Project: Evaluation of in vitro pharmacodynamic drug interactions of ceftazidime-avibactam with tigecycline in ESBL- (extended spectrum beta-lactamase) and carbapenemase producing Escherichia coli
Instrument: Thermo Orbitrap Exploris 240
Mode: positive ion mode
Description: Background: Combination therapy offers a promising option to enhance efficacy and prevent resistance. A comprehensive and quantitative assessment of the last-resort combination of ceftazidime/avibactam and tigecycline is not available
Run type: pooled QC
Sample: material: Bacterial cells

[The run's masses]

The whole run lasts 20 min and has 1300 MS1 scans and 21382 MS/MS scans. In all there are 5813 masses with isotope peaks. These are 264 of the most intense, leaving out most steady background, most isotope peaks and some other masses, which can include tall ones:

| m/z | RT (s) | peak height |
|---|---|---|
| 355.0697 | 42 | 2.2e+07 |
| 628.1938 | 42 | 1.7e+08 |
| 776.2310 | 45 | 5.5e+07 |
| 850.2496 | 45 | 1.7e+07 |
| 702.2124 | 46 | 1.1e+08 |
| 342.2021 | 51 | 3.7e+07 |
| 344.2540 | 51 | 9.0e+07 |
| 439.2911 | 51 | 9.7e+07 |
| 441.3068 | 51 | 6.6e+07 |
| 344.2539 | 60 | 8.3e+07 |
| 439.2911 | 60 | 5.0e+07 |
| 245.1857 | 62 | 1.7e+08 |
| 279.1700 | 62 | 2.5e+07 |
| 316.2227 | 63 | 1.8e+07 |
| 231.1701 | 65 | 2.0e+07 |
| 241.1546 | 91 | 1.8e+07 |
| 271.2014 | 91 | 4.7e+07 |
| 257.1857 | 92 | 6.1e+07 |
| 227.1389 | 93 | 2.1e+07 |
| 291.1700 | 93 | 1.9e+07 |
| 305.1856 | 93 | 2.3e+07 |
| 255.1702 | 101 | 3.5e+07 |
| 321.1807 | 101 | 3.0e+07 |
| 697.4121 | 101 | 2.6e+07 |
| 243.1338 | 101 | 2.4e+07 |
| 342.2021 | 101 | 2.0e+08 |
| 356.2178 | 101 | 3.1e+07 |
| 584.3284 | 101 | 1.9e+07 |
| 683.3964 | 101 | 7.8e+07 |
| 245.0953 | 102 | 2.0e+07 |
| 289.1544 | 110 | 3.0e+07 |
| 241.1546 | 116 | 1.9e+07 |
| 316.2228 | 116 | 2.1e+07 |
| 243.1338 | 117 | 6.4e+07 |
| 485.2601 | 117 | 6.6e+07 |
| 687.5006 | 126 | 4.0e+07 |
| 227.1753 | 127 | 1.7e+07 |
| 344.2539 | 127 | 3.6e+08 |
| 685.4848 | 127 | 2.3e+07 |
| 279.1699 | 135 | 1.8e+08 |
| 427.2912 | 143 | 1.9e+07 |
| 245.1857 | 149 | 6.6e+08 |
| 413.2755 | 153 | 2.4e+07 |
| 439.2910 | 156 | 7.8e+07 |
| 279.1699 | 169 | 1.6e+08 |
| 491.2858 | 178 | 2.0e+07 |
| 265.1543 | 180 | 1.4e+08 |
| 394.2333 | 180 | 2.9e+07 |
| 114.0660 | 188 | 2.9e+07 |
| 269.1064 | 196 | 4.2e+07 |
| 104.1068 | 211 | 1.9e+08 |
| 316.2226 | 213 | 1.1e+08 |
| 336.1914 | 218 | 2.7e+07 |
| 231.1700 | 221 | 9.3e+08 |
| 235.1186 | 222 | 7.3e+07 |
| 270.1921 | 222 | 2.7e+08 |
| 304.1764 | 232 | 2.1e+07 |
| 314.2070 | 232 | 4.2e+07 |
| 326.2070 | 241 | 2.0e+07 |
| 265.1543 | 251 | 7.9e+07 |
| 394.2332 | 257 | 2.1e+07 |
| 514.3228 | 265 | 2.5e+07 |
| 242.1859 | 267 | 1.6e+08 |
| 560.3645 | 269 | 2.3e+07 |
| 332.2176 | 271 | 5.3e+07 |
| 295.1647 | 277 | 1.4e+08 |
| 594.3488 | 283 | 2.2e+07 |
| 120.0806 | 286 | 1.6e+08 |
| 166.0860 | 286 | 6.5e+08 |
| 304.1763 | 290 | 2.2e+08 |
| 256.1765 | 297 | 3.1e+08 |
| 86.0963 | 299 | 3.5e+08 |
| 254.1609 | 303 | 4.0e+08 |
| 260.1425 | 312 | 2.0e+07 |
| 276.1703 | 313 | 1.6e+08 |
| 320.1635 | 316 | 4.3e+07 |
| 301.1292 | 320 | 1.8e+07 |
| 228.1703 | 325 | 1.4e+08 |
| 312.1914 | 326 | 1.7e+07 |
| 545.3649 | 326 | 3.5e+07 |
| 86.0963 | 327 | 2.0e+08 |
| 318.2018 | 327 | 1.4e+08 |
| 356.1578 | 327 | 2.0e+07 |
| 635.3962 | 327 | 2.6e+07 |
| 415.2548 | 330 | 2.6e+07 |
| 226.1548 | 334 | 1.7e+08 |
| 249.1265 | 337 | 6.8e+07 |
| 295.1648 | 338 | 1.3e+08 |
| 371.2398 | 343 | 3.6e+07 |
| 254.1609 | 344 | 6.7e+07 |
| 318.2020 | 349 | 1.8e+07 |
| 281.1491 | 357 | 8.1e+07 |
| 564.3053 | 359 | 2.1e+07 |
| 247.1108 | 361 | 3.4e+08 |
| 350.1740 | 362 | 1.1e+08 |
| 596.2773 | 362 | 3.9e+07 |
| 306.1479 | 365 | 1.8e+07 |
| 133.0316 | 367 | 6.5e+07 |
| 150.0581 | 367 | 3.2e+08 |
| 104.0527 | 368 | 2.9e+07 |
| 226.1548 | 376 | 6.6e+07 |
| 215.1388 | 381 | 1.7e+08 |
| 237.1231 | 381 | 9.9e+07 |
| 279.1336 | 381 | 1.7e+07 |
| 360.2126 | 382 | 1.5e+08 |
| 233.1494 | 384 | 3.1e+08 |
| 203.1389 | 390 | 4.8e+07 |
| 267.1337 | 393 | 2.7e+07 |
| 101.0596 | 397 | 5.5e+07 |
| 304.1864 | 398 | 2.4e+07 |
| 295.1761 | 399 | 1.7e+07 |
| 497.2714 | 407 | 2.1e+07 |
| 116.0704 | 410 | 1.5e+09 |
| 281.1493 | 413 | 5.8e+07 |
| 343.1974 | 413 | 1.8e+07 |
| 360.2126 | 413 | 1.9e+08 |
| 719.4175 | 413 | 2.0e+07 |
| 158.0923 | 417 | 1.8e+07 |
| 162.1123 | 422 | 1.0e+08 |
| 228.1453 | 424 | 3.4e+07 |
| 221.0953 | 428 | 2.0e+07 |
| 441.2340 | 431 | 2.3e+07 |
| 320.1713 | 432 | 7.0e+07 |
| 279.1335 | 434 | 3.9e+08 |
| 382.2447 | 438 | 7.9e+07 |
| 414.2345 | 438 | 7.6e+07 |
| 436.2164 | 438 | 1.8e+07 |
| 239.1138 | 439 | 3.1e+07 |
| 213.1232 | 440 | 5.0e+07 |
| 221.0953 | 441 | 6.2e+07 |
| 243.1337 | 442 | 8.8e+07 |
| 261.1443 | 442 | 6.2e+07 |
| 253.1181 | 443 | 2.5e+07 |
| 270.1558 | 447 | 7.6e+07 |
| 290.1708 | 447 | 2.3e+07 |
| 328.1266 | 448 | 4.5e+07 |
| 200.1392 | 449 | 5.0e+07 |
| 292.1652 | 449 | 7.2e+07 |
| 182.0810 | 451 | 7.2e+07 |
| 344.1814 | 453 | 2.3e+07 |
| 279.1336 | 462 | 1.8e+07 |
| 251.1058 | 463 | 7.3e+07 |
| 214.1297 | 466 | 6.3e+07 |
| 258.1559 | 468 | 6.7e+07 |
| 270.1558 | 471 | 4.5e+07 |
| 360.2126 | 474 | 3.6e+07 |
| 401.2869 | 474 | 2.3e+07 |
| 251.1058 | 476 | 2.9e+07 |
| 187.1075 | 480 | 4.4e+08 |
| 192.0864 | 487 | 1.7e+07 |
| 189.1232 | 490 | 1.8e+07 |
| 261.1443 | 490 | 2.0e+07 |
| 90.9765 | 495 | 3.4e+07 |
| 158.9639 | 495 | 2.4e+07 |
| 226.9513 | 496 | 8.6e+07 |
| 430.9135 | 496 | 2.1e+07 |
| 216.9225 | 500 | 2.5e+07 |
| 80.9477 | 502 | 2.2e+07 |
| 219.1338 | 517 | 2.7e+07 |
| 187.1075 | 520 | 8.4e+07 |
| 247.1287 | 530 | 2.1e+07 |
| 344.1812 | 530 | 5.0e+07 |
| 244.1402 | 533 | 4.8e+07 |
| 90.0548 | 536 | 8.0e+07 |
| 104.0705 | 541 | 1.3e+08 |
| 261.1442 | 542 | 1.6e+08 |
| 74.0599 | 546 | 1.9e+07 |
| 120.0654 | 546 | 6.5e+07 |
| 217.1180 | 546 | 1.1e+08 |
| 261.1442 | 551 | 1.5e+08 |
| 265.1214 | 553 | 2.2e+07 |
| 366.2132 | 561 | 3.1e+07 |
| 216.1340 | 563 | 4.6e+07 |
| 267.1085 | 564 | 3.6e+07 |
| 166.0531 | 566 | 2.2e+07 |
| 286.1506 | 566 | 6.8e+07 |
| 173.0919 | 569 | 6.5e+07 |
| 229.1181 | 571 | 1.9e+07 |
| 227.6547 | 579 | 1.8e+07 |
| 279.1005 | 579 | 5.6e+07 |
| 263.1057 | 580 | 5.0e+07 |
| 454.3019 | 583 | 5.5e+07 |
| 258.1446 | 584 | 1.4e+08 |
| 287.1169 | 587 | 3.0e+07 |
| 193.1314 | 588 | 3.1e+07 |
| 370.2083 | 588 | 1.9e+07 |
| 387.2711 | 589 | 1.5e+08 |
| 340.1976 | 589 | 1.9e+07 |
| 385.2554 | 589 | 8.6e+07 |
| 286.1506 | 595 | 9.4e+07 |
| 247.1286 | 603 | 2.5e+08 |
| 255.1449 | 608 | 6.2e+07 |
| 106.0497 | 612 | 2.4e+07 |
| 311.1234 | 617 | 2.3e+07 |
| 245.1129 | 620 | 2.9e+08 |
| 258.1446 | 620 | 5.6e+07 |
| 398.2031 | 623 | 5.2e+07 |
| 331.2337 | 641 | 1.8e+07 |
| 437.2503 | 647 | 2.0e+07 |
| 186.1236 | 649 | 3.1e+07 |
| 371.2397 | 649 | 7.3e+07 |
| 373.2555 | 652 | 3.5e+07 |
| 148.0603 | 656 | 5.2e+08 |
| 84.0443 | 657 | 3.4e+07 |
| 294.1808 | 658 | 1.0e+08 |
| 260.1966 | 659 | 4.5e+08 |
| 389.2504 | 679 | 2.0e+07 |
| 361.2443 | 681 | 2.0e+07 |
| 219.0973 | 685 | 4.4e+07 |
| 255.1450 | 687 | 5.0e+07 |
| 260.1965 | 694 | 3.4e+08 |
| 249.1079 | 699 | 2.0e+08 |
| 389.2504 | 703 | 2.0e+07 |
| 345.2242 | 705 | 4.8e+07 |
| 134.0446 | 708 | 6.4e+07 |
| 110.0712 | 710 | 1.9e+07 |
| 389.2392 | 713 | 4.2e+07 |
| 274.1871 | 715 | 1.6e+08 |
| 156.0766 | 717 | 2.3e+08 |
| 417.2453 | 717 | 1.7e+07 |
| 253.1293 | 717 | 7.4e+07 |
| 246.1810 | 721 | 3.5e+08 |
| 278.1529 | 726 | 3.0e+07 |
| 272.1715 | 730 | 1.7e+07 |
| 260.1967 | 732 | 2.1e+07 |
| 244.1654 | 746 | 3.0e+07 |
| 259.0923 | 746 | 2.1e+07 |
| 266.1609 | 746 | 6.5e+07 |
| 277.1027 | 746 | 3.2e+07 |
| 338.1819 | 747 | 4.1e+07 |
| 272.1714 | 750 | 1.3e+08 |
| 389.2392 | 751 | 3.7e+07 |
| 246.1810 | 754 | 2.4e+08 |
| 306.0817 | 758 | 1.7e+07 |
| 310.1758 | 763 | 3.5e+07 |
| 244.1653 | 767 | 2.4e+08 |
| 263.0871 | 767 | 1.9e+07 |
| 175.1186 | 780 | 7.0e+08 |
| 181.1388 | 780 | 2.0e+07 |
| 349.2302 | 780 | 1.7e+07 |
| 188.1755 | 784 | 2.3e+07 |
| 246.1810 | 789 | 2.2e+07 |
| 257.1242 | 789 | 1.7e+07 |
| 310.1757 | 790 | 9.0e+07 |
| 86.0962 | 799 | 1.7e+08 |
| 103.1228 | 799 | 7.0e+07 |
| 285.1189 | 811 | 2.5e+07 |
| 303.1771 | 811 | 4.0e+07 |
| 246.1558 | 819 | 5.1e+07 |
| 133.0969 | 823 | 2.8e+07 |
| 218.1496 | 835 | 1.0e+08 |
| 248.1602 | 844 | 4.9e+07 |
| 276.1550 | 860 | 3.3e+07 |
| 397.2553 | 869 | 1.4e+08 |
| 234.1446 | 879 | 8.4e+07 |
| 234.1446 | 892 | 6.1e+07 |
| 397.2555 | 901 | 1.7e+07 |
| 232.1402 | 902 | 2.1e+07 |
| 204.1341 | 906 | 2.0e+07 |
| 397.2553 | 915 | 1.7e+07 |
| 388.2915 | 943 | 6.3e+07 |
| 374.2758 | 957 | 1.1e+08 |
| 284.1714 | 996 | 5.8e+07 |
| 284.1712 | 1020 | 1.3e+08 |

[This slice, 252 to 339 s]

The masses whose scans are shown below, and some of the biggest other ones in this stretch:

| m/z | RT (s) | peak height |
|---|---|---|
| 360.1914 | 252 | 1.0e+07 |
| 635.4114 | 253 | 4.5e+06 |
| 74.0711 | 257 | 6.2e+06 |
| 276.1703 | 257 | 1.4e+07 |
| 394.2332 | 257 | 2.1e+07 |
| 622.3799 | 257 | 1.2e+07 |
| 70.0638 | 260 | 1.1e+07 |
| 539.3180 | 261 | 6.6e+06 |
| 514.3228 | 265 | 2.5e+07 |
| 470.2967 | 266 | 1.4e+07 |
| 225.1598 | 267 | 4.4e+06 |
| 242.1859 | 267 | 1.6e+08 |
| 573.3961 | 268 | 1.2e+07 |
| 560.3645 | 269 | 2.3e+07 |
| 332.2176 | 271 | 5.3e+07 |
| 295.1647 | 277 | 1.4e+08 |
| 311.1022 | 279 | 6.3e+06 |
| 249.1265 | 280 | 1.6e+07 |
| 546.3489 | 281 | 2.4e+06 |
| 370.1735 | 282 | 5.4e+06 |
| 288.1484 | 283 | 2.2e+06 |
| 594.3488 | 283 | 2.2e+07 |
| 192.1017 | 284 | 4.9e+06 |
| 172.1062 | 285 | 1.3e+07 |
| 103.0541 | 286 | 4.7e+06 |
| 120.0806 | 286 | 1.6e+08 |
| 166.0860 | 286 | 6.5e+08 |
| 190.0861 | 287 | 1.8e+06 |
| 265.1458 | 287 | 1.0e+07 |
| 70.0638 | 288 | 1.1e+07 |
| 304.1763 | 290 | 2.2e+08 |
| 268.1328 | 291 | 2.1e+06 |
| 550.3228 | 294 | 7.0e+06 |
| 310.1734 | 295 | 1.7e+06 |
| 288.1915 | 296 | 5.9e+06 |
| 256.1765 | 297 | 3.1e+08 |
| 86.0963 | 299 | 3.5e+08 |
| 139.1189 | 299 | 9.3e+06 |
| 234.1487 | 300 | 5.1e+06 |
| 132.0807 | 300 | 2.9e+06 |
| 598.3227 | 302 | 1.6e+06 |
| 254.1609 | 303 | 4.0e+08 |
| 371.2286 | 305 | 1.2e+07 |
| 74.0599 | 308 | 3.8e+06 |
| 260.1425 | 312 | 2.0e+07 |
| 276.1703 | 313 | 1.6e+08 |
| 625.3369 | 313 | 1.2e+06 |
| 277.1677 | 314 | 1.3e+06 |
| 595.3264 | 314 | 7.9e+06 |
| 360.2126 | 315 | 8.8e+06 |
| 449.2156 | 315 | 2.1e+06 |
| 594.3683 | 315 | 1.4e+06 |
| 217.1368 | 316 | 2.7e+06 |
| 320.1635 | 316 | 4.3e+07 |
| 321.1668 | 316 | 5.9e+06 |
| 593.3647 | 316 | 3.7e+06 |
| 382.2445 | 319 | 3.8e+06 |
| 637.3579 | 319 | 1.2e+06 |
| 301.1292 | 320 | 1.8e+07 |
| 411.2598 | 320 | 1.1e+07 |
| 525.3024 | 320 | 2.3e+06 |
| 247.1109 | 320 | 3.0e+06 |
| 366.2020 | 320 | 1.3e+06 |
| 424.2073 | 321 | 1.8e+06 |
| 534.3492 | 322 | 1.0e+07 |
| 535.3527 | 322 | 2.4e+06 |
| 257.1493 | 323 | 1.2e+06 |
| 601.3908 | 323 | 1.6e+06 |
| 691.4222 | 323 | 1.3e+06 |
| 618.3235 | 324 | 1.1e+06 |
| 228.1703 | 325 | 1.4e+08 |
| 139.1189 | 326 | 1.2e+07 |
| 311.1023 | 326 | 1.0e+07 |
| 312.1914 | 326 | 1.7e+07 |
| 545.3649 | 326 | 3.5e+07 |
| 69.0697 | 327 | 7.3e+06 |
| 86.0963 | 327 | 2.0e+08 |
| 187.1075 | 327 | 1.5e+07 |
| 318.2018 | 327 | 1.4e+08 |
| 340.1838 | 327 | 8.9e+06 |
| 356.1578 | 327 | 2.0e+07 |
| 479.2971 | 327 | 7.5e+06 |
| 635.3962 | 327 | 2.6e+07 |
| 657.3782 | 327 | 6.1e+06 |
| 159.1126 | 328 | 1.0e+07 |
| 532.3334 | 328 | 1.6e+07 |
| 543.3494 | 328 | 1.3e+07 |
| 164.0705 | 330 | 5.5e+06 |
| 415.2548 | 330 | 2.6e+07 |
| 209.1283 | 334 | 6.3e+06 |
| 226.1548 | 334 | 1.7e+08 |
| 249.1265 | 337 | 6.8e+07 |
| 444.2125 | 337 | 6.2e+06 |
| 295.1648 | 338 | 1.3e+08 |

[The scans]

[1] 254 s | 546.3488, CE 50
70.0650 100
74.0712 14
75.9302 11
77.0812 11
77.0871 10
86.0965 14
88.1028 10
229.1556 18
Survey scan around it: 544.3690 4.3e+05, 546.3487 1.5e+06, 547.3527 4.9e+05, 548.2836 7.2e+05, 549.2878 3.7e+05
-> Fragments with one fitting formula: 86.0965 C5H12N+, 74.0712 C2H8N3+, 70.0650 C4H8N+. No formula scored well. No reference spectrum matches.

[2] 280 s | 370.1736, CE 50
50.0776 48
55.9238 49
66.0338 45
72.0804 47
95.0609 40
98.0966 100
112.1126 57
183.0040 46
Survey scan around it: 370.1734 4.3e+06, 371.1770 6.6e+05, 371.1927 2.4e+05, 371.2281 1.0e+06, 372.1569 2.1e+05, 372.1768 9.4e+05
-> Ion C15H29KN3O5+, likely [M+K]+ of C15H29N3O5; structure open. This ion alone may not settle the call.
Fragment ions: 66.0338 C4H4N+; 72.0804 C4H10N+; 95.0609 C5H7N2+; 98.0966 C6H12N+; 112.1126 C7H14N+

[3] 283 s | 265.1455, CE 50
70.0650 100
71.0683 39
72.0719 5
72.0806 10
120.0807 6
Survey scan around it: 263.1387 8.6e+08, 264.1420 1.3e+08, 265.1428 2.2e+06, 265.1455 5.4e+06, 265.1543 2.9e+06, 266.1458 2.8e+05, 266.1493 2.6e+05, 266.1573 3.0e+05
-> Fragments with one fitting formula: 120.0807 C8H10N+, 72.0806 C4H10N+, 70.0650 C4H8N+. No formula scored well. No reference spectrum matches.

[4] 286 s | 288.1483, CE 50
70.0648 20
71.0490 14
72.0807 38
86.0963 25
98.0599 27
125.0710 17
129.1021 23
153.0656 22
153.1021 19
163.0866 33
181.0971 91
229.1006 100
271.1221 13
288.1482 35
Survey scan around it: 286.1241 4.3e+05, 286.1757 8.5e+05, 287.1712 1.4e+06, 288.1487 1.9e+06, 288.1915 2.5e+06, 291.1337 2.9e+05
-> Ion C11H22N5O2S+, likely [M+H]+ of C11H21N5O2S; structure open.
Structure candidates for C11H21N5O2S [M+H]+, most likely first: CSCCC1NC(=O)C(CCCNC(=N)N)NC1=O (in silico) (0.22); something else (0.78)
Fragment ions: 70.0648 C4H8N+; 71.0490 C4H7O+; 72.0807 C4H10N+; 86.0963 C5H12N+; 98.0599 C5H8NO+; 125.0710 C6H9N2O+; 129.1021 C6H13N2O+; 153.0656 C7H9N2O2+; 153.1021 C8H13N2O+; 163.0866 C9H11N2O+; 181.0971 C9H13N2O2+; 229.1006 C10H17N2O2S+ loss of CH5N3; 271.1221 C11H19N4O2S+ loss of NH3; 288.1482 C11H22N5O2S+ (precursor)

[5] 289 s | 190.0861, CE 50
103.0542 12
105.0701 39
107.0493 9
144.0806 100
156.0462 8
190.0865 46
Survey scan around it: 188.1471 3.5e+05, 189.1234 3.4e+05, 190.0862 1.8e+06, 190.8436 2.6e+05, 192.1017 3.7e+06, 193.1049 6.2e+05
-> Ion C11H12NO2+, likely [M+H]+ of C11H11NO2; structure open.
Fragment ions: 103.0542 C8H7+ loss of C3H5NO2; 105.0701 C8H9+ loss of C3H3NO2; 107.0493 C7H7O+ loss of C4H5NO; 144.0806 C10H10N+ loss of CH2O2; 190.0865 C11H12NO2+ (precursor)

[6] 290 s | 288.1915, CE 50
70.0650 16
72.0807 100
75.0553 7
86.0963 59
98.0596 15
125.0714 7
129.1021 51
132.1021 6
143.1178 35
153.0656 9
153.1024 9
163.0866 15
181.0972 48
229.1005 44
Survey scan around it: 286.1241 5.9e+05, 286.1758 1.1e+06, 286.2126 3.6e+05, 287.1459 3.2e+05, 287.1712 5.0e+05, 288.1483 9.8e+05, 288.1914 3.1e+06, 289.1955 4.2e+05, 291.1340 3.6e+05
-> Ion C13H26N3O4+, likely [M+H]+ of C13H25N3O4; structure open.
Structure candidates for C13H25N3O4 [M+H]+, most likely first: Gly-Val-Ile, CCC(C)C(NC(=O)C(NC(=O)CN)C(C)C)C(=O)O (0.08); Gly-Ile-Val, CCC(C)C(NC(=O)CN)C(=O)NC(C(=O)O)C(C)C (0.04); something else (0.88)
Fragment ions: 70.0650 C4H8N+; 72.0807 C4H10N+; 75.0553 C2H7N2O+; 86.0963 C5H12N+; 98.0596 C5H8NO+; 125.0714 C6H9N2O+; 129.1021 C6H13N2O+; 132.1021 C6H14NO2+; 143.1178 C7H15N2O+; 153.0656 C7H9N2O2+; 153.1024 C8H13N2O+

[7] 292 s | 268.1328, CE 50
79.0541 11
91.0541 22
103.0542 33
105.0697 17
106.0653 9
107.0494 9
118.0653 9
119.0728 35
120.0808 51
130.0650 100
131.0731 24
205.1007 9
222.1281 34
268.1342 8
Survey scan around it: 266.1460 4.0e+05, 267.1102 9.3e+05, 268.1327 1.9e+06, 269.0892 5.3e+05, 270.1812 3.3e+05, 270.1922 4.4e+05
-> The ion is C17H18NO2+. Class: Carboxylic acids and derivatives.
Structure candidates, most likely first: O=C(O)C(Cc1ccccc1)NCC(O)c1ccccc1 as [M+H-H2O]+ (in silico) (0.17); 2-(1,3-dihydroisoindol-2-yl)-3-phenylpropanoic acid, O=C(O)C(Cc1ccccc1)N1Cc2ccccc2C1 as [M+H]+ (0.09); something else (0.74)
Fragment ions: 79.0541 C6H7+; 91.0541 C7H7+; 103.0542 C8H7+; 105.0697 C8H9+; 106.0653 C7H8N+; 107.0494 C7H7O+; 118.0653 C8H8N+; 119.0728 C8H9N+•; 120.0808 C8H10N+; 130.0650 C9H8N+; 131.0731 C9H9N+•; 205.1007 C16H13+ loss of CH5NO2; 222.1281 C16H16N+ loss of CH2O2; 268.1342 C17H18NO2+ (precursor)

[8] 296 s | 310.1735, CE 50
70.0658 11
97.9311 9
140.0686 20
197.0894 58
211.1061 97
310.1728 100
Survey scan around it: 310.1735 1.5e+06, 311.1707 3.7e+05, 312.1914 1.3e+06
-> Appears at about the same time as scan 6, and the two masses fit one molecule, C13H25N3O4, as [M+H]+ there and [M+Na]+ here. The ion is then C13H25N3NaO4+.
Structure candidates for C13H25N3O4 [M+Na]+, most likely first: Ile-Gly-Val, CCC(C)C(N)C(=O)NCC(=O)NC(C(=O)O)C(C)C (0.05); Leu-Gly-Val, CC(C)CC(N)C(=O)NCC(=O)NC(C(=O)O)C(C)C (0.05); something else (0.90)
Fragment ions: 70.0658 C4H8N+; 140.0686 C5H11NNaO2+; 197.0894 C7H14N2NaO3+; 211.1061 C8H16N2NaO3+ loss of C5H9NO; 310.1728 C13H25N3NaO4+ (precursor)

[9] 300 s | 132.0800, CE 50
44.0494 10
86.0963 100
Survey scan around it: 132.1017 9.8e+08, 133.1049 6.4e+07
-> Best ion formula, uncertain: C9H10N+. Much of the strong signal is not assigned to this ion. The spectrum may be mixed.

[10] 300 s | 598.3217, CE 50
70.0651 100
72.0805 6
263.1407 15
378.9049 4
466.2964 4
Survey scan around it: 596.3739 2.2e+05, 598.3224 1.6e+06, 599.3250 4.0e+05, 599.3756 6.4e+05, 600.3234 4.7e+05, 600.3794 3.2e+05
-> Best ion formula, uncertain: C29H45N5NaO7+. This ion alone may not settle the call.
Fragment ions: 70.0651 C4H8N+; 72.0805 C4H10N+; 263.1407 C17H20NaO+

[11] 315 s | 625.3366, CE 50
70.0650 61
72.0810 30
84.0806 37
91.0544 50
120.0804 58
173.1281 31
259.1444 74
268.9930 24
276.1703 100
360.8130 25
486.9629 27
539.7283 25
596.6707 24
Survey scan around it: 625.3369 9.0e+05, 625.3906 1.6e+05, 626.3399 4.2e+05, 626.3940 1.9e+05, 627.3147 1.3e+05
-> Fragments with one fitting formula: 173.1281 C8H17N2O2+, 120.0804 C8H10N+, 91.0544 C7H7+, 84.0806 C5H10N+, 72.0810 C4H10N+, 70.0650 C4H8N+. No formula scored well. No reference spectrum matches.

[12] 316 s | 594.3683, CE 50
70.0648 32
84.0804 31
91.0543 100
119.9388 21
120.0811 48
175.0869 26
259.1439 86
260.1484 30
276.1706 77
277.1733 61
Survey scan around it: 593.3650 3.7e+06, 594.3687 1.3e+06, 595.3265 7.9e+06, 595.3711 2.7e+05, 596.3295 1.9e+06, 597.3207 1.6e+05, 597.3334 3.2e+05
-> Fragments with one fitting formula: 120.0811 C8H10N+, 91.0543 C7H7+, 84.0804 C5H10N+, 70.0648 C4H8N+. No formula scored well. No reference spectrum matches.

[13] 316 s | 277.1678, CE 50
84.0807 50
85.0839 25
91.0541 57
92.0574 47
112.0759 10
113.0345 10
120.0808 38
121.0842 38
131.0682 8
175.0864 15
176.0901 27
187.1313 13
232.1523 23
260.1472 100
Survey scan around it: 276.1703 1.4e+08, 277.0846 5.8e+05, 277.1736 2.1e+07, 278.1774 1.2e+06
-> Fragments with one fitting formula: 120.0808 C8H10N+, 113.0345 C4H5N2O2+, 112.0759 C6H10NO+, 91.0541 C7H7+, 84.0807 C5H10N+. No formula scored well. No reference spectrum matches. The spectrum may be mixed.

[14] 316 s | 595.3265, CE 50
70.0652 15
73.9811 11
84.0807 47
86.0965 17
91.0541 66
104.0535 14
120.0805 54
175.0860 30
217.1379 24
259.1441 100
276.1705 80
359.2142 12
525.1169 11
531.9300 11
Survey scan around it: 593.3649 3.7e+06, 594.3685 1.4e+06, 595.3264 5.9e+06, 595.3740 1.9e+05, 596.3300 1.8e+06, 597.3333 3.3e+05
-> Fragments with one fitting formula: 120.0805 C8H10N+, 91.0541 C7H7+, 86.0965 C5H12N+, 84.0807 C5H10N+, 70.0652 C4H8N+. No formula scored well. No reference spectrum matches.

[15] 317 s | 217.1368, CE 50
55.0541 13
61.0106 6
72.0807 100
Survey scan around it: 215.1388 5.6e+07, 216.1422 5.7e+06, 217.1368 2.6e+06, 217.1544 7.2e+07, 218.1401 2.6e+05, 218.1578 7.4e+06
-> Best ion formula, uncertain: C10H21N2OS+. Possibly formed in the source. The spectrum may be mixed.
Fragment ions: 55.0541 C4H7+; 61.0106 C2H5S+; 72.0807 C4H10N+

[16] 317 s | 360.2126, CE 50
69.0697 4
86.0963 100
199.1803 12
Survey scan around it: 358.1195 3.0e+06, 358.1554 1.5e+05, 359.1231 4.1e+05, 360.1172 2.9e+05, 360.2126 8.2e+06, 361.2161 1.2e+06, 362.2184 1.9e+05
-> Ion C16H30N3O6+, likely [M+H]+ of C16H29N3O6; structure open.
Structure candidates for C16H29N3O6 [M+H]+, most likely first: Ile-Ile-Asp, CCC(C)C(N)C(=O)NC(C(=O)NC(CC(=O)O)C(=O)O)C(C)CC (0.11); Ile-Leu-Asp, CCC(C)C(N)C(=O)NC(CC(C)C)C(=O)NC(CC(=O)O)C(=O)O (0.09); Leu-Ile-Asp, CCC(C)C(NC(=O)C(N)CC(C)C)C(=O)NC(CC(=O)O)C(=O)O (0.08); Leu-Leu-Asp, CC(C)CC(N)C(=O)NC(CC(C)C)C(=O)NC(CC(=O)O)C(=O)O (0.06); something else (0.66)
Fragment ions: 69.0697 C5H9+; 86.0963 C5H12N+; 199.1803 C11H23N2O+

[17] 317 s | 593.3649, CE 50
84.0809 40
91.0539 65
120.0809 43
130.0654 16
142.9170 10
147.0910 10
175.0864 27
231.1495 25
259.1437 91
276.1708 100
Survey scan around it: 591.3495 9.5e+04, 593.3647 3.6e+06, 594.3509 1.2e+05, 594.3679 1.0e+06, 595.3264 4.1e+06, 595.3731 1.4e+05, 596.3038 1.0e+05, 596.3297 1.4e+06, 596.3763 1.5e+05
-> Fragments with one fitting formula: 130.0654 C9H8N+, 120.0809 C8H10N+, 91.0539 C7H7+, 84.0809 C5H10N+. No formula scored well. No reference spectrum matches.

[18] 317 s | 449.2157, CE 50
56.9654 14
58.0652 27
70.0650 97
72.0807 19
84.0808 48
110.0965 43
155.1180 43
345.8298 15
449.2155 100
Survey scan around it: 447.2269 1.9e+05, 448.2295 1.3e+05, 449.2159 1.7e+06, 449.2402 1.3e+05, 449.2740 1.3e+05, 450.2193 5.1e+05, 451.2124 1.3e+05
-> Likely CC(C)C(N)C(=O)NC(C(=O)N1CCCC1C(=O)N1CCCC1C(=O)O)C(C)C or a close isomer (C20H34N4O5, [M+K]+). This ion alone may not settle the call.
Fragment ions: 58.0652 C3H8N+; 70.0650 C4H8N+; 72.0807 C4H10N+; 84.0808 C5H10N+; 110.0965 C7H12N+; 155.1180 C8H15N2O+; 449.2155 C20H34KN4O5+ (precursor)

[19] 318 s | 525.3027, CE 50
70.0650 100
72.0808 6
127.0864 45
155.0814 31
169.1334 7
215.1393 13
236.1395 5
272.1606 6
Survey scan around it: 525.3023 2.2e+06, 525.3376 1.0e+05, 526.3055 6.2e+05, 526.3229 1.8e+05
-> Best ion formula, uncertain: C24H41N6O7+.
Fragment ions: 70.0650 C4H8N+; 72.0808 C4H10N+; 127.0864 C6H11N2O+; 155.0814 C7H11N2O2+; 169.1334 C9H17N2O+; 215.1393 C10H19N2O3+; 236.1395 C12H18N3O2+; 272.1606 C12H22N3O4+

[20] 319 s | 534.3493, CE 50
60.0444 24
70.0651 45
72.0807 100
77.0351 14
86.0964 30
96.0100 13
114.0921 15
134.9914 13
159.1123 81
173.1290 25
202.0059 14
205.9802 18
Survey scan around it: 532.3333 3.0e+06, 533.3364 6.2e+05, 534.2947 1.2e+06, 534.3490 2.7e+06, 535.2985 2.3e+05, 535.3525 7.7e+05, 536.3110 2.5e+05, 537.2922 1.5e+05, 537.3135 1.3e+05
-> Fragments with one fitting formula: 159.1123 C7H15N2O2+, 86.0964 C5H12N+, 72.0807 C4H10N+, 70.0651 C4H8N+, 60.0444 C2H6NO+. No formula scored well. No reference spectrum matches.

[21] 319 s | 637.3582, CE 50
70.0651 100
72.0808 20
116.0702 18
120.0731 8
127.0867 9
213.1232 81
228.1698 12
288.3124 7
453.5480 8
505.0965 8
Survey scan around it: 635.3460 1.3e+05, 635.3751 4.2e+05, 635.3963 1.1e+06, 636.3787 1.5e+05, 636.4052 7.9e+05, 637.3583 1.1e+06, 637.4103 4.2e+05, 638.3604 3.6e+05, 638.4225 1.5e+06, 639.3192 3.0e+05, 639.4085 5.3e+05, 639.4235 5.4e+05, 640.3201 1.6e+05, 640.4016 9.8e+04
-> Fragments with one fitting formula: 127.0867 C6H11N2O+, 116.0702 C5H10NO2+, 72.0808 C4H10N+, 70.0651 C4H8N+. No formula scored well. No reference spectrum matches.

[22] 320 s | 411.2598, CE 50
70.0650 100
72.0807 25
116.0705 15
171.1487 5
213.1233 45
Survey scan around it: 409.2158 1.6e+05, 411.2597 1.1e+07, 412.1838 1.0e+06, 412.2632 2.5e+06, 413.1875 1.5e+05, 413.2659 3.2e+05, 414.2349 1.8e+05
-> Elutes with scan 18, and the two masses fit one molecule, C20H34N4O5, as [M+K]+ there and [M+H]+ here. Tentatively CC(C)C(N)C(=O)NC(C(=O)N1CCCC1C(=O)N1CCCC1C(=O)O)C(C)C or a related isomer (C20H34N4O5, [M+H]+). Class: Polypeptides.
Fragment ions: 70.0650 C4H8N+; 72.0807 C4H10N+; 116.0705 C5H10NO2+; 171.1487 C9H19N2O+; 213.1233 C10H17N2O3+

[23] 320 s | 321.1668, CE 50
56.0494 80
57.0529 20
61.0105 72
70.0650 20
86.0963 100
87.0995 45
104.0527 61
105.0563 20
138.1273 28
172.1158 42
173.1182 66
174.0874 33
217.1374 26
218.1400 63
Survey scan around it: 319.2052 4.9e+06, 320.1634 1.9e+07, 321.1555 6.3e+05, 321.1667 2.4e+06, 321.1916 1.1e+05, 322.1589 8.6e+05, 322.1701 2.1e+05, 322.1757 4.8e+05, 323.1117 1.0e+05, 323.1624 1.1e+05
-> Ion C13H26N3O4S+, likely [M+H]+ of C13H25N3O4S; structure open. What was isolated is the M+1 isotope of that ion.

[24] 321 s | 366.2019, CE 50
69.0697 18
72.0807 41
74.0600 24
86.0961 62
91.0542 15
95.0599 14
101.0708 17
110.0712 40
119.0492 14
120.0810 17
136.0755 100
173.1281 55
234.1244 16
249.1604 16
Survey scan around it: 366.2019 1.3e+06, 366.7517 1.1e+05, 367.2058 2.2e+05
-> Tentatively Thr-Val-Phe, CC(C)C(NC(=O)C(N)C(C)O)C(=O)NC(Cc1ccccc1)C(=O)O or a related isomer (C18H27N3O5, [M+H]+).
Structure candidates for C18H27N3O5 [M+H]+, most likely first: Thr-Val-Phe, CC(C)C(NC(=O)C(N)C(C)O)C(=O)NC(Cc1ccccc1)C(=O)O (0.21); something else (0.79)
Fragment ions: 69.0697 C5H9+; 72.0807 C4H10N+; 74.0600 C3H8NO+; 86.0961 C5H12N+; 91.0542 C7H7+; 95.0599 C5H7N2+; 101.0708 C4H9N2O+; 110.0712 C5H8N3+; 119.0492 C8H7O+; 120.0810 C8H10N+; 136.0755 C8H10NO+; 173.1281 C8H17N2O2+; 249.1604 C14H21N2O2+

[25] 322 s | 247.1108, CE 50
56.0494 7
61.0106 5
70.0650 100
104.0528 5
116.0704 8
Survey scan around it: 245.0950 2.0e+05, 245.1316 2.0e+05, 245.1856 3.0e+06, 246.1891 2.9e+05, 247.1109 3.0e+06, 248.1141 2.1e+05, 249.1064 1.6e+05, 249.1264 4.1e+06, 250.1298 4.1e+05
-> Likely Methionylproline, CSCCC(N)C(=O)N1CCCC1C(=O)O or a close isomer (C10H18N2O3S, [M+H]+).
Fragment ions: 56.0494 C3H6N+; 61.0106 C2H5S+; 70.0650 C4H8N+; 104.0528 C4H10NS+; 116.0704 C5H10NO2+

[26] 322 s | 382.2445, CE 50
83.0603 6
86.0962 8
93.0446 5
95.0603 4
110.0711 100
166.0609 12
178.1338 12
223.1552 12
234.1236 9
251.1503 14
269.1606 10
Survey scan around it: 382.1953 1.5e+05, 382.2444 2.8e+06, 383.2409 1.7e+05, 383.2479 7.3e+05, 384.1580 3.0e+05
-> Ion C18H32N5O4+, likely [M+H]+ of C18H31N5O4; structure open. Class: Polypeptides.
Structure candidates for C18H31N5O4 [M+H]+, most likely first: CC(C)CC(N)C(=O)NC(Cc1cnc[nH]1)C(=O)NC(CC(C)C)C(=O)O (0.15); CCC(C)C(NC(=O)C(Cc1cnc[nH]1)NC(=O)C(N)CC(C)C)C(=O)O (0.09); CCC(C)C(N)C(=O)NC(Cc1cnc[nH]1)C(=O)NC(CC(C)C)C(=O)O (0.05); CCC(C)C(N)C(=O)NC(Cc1cnc[nH]1)C(=O)NC(C(=O)O)C(C)CC (0.04); something else (0.67)
Fragment ions: 83.0603 C4H7N2+; 86.0962 C5H12N+; 93.0446 C5H5N2+; 95.0603 C5H7N2+; 110.0711 C5H8N3+; 166.0609 C7H8N3O2+; 178.1338 C10H16N3+; 223.1552 C11H19N4O+; 234.1236 C12H16N3O2+; 251.1503 C12H19N4O2+; 269.1606 C12H21N4O3+

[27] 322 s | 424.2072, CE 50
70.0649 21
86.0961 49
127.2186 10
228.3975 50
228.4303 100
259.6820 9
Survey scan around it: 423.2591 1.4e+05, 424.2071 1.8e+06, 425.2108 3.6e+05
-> Best ion formula, uncertain: C20H30N3O7+. Much of the strong signal is not assigned to this ion.

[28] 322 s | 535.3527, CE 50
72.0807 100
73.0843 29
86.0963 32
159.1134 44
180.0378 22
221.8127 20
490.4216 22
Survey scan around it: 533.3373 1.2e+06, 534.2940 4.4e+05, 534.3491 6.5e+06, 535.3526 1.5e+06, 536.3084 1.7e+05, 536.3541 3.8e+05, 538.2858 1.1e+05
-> Fragments with one fitting formula: 86.0963 C5H12N+, 72.0807 C4H10N+. No formula scored well. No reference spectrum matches.

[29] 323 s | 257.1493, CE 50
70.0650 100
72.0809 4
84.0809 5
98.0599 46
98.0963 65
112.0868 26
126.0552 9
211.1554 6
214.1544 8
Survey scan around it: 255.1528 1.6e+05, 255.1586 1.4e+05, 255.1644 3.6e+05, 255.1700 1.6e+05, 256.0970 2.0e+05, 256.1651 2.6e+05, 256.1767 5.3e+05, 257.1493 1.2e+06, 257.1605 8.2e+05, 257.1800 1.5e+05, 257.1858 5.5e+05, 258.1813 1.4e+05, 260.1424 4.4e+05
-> Ion C12H21N2O4+, likely [M+H]+ of C12H20N2O4; structure open. The spectrum may be mixed.
Structure candidates for C12H20N2O4 [M+H]+, most likely first: CCC(C)C(NC(=O)C1CCCN1C=O)C(=O)O (in silico) (0.08); CC(C)CC(NC(=O)C1CCCN1C=O)C(=O)O (in silico) (0.07); something else (0.85)
Fragment ions: 70.0650 C4H8N+; 72.0809 C4H10N+; 84.0809 C5H10N+; 98.0599 C5H8NO+; 98.0963 C6H12N+; 126.0552 C6H8NO2+

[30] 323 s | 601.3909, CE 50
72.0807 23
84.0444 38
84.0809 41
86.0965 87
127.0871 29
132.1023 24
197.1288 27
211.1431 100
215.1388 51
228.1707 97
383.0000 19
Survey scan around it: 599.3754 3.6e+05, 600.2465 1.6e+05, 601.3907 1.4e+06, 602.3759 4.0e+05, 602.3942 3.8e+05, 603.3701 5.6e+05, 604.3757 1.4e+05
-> Fragments with one fitting formula: 86.0965 C5H12N+, 84.0809 C5H10N+, 84.0444 C4H6NO+, 72.0807 C4H10N+. No formula scored well. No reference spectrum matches.

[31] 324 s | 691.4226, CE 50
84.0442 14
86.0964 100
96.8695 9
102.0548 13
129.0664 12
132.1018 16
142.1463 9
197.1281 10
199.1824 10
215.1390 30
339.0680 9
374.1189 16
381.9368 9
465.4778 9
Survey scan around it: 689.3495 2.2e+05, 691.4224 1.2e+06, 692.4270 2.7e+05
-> Fragments with one fitting formula: 132.1018 C6H14NO2+, 102.0548 C4H8NO2+, 86.0964 C5H12N+, 84.0442 C4H6NO+. No formula scored well. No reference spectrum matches.

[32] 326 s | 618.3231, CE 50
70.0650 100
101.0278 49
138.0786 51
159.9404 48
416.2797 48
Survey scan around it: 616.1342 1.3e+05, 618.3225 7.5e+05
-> Best ion formula, uncertain: C27H45N7NaO8+. This ion alone may not settle the call.
Fragment ions: 70.0650 C4H8N+; 138.0786 C7H10N2O+•

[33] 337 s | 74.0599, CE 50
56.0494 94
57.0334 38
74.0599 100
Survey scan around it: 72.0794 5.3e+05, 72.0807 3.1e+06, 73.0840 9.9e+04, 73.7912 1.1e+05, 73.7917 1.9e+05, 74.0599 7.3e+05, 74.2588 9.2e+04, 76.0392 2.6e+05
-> The ion is C3H8NO+. Possibly formed in the source.
Fragment ions: 56.0494 C3H6N+ loss of H2O; 57.0334 C3H5O+ loss of NH3; 74.0599 C3H8NO+ (precursor)

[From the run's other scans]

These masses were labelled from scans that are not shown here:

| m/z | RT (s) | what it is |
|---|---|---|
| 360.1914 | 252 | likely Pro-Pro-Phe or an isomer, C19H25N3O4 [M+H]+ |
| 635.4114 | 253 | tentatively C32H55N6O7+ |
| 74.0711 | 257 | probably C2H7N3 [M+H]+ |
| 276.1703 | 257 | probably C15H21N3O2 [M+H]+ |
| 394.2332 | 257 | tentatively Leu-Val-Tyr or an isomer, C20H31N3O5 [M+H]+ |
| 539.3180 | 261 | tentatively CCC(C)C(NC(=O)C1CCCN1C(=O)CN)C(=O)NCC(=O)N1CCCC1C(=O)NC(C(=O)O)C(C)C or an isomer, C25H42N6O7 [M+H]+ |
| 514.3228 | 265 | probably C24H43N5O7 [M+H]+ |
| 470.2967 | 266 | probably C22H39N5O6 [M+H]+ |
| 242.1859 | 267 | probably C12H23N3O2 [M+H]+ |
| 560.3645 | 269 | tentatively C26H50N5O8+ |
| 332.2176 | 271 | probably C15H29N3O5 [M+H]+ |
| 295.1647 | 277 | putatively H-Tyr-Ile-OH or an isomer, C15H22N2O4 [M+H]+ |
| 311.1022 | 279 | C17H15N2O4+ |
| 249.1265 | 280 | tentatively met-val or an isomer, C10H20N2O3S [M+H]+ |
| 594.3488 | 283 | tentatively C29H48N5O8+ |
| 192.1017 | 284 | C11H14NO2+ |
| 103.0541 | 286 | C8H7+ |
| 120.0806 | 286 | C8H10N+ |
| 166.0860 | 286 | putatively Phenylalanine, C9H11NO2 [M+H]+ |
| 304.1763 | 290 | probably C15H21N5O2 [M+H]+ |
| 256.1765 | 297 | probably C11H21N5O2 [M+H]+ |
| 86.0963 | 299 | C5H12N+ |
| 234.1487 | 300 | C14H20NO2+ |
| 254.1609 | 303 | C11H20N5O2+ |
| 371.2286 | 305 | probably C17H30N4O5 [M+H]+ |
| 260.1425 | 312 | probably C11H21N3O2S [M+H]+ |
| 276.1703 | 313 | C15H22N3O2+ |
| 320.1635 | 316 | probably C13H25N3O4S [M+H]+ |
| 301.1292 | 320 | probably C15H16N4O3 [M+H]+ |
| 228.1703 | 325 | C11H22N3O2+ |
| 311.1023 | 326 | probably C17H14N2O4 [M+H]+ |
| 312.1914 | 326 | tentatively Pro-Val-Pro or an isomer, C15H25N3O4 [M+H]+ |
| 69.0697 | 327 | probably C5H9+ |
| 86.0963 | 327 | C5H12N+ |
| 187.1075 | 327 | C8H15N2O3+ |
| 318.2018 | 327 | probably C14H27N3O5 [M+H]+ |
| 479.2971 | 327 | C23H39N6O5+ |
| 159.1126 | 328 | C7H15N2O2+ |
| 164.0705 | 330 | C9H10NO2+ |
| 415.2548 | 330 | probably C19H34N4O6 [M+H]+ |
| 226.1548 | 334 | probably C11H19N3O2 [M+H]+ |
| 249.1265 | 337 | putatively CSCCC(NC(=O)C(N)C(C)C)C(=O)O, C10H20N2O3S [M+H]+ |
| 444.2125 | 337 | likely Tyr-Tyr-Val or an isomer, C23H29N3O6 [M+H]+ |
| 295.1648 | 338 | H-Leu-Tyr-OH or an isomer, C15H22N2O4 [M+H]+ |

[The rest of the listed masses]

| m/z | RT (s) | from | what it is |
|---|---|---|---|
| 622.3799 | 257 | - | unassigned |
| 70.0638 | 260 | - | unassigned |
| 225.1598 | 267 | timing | probably [M+H-NH3]+ of the molecule that gives 242.1859 (C12H23N3O2) |
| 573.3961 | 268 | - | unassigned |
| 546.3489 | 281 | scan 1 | unassigned |
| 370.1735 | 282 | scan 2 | probably C15H29N3O5 [M+K]+ |
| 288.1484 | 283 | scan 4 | probably C11H21N5O2S [M+H]+ |
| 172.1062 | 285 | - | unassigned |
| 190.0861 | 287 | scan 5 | probably C11H11NO2 [M+H]+ |
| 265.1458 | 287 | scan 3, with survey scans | probably an isotope peak of 263.1387 |
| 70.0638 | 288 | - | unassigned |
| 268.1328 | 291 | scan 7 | C17H18NO2+ |
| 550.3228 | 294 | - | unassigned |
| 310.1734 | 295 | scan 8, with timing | probably [M+Na]+ of the molecule that gives 288.1915 (C13H25N3O4) |
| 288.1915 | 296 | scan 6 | probably C13H25N3O4 [M+H]+ |
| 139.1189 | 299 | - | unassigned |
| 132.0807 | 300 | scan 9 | tentatively C9H10N+ (the spectrum may be mixed) |
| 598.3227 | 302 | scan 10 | tentatively C29H45N5NaO7+ |
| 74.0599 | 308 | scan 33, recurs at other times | C3H8NO+ (perhaps background, or a peak's tail) |
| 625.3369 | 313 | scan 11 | unassigned |
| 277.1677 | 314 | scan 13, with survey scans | probably an isotope peak of 276.1703 |
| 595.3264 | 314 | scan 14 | unassigned |
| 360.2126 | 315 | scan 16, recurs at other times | probably C16H29N3O6 [M+H]+ (perhaps background, or a peak's tail) |
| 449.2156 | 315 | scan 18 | likely CC(C)C(N)C(=O)NC(C(=O)N1CCCC1C(=O)N1CCCC1C(=O)O)C(C)C or an isomer, C20H34N4O5 [M+K]+ |
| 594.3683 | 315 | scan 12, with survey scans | probably an isotope peak of 593.3647 |
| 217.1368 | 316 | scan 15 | tentatively C10H21N2OS+ (the spectrum may be mixed) |
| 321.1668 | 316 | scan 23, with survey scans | probably an isotope peak of 320.1635 |
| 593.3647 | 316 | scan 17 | unassigned |
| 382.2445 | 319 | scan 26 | probably C18H31N5O4 [M+H]+ |
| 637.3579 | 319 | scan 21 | unassigned |
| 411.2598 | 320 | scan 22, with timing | probably [M+H]+ of the molecule that gives 449.2156 (C20H34N4O5) |
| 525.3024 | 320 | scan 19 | tentatively C24H41N6O7+ |
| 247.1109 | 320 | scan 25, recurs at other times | likely Methionylproline or an isomer, C10H18N2O3S [M+H]+ (perhaps background, or a peak's tail) |
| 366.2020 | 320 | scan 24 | tentatively Thr-Val-Phe or an isomer, C18H27N3O5 [M+H]+ |
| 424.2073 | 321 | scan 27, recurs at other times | tentatively C20H30N3O7+ (the spectrum may be mixed) (perhaps background, or a peak's tail) |
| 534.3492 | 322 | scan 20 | unassigned |
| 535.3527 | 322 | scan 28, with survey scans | probably an isotope peak of 534.3492 |
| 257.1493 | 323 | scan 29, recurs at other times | probably C12H20N2O4 [M+H]+ (the spectrum may be mixed) (perhaps background, or a peak's tail) |
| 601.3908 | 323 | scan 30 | unassigned |
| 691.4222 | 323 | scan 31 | unassigned |
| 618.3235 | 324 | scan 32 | tentatively C27H45N7NaO8+ |
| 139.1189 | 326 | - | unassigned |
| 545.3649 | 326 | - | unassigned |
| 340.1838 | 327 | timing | probably [M+Na]+ of the molecule that gives 318.2018 (C14H27N3O5) |
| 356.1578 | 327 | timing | probably [M+K]+ of the molecule that gives 318.2018 (C14H27N3O5) |
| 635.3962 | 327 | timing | probably [2M+H]+ of the molecule that gives 318.2018 (C14H27N3O5) |
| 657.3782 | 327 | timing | probably [2M+Na]+ of the molecule that gives 318.2018 (C14H27N3O5) |
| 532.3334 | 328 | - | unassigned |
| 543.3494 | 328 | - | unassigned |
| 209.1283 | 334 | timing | probably [M+H-NH3]+ of the molecule that gives 226.1548 (C11H19N3O2) |

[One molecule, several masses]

- At 267 s, 2 masses probably come from one molecule, C12H23N3O2: 242.1859 [M+H]+ and 225.1598 [M+H-NH3]+.
- At 296 s, 2 masses probably come from one molecule, C13H25N3O4: 288.1915 [M+H]+ and 310.1734 [M+Na]+.
- At 315 s, 2 masses probably come from one molecule, likely CC(C)C(N)C(=O)NC(C(=O)N1CCCC1C(=O)N1CCCC1C(=O)O)C(C)C or an isomer (C20H34N4O5): 449.2156 [M+K]+ and 411.2598 [M+H]+.
- At 327 s, 5 masses probably come from one molecule, C14H27N3O5: 318.2018 [M+H]+, 340.1838 [M+Na]+, 356.1578 [M+K]+, 635.3962 [2M+H]+ and 657.3782 [2M+Na]+.
- At 334 s, 2 masses probably come from one molecule, C11H19N3O2: 226.1548 [M+H]+ and 209.1283 [M+H-NH3]+.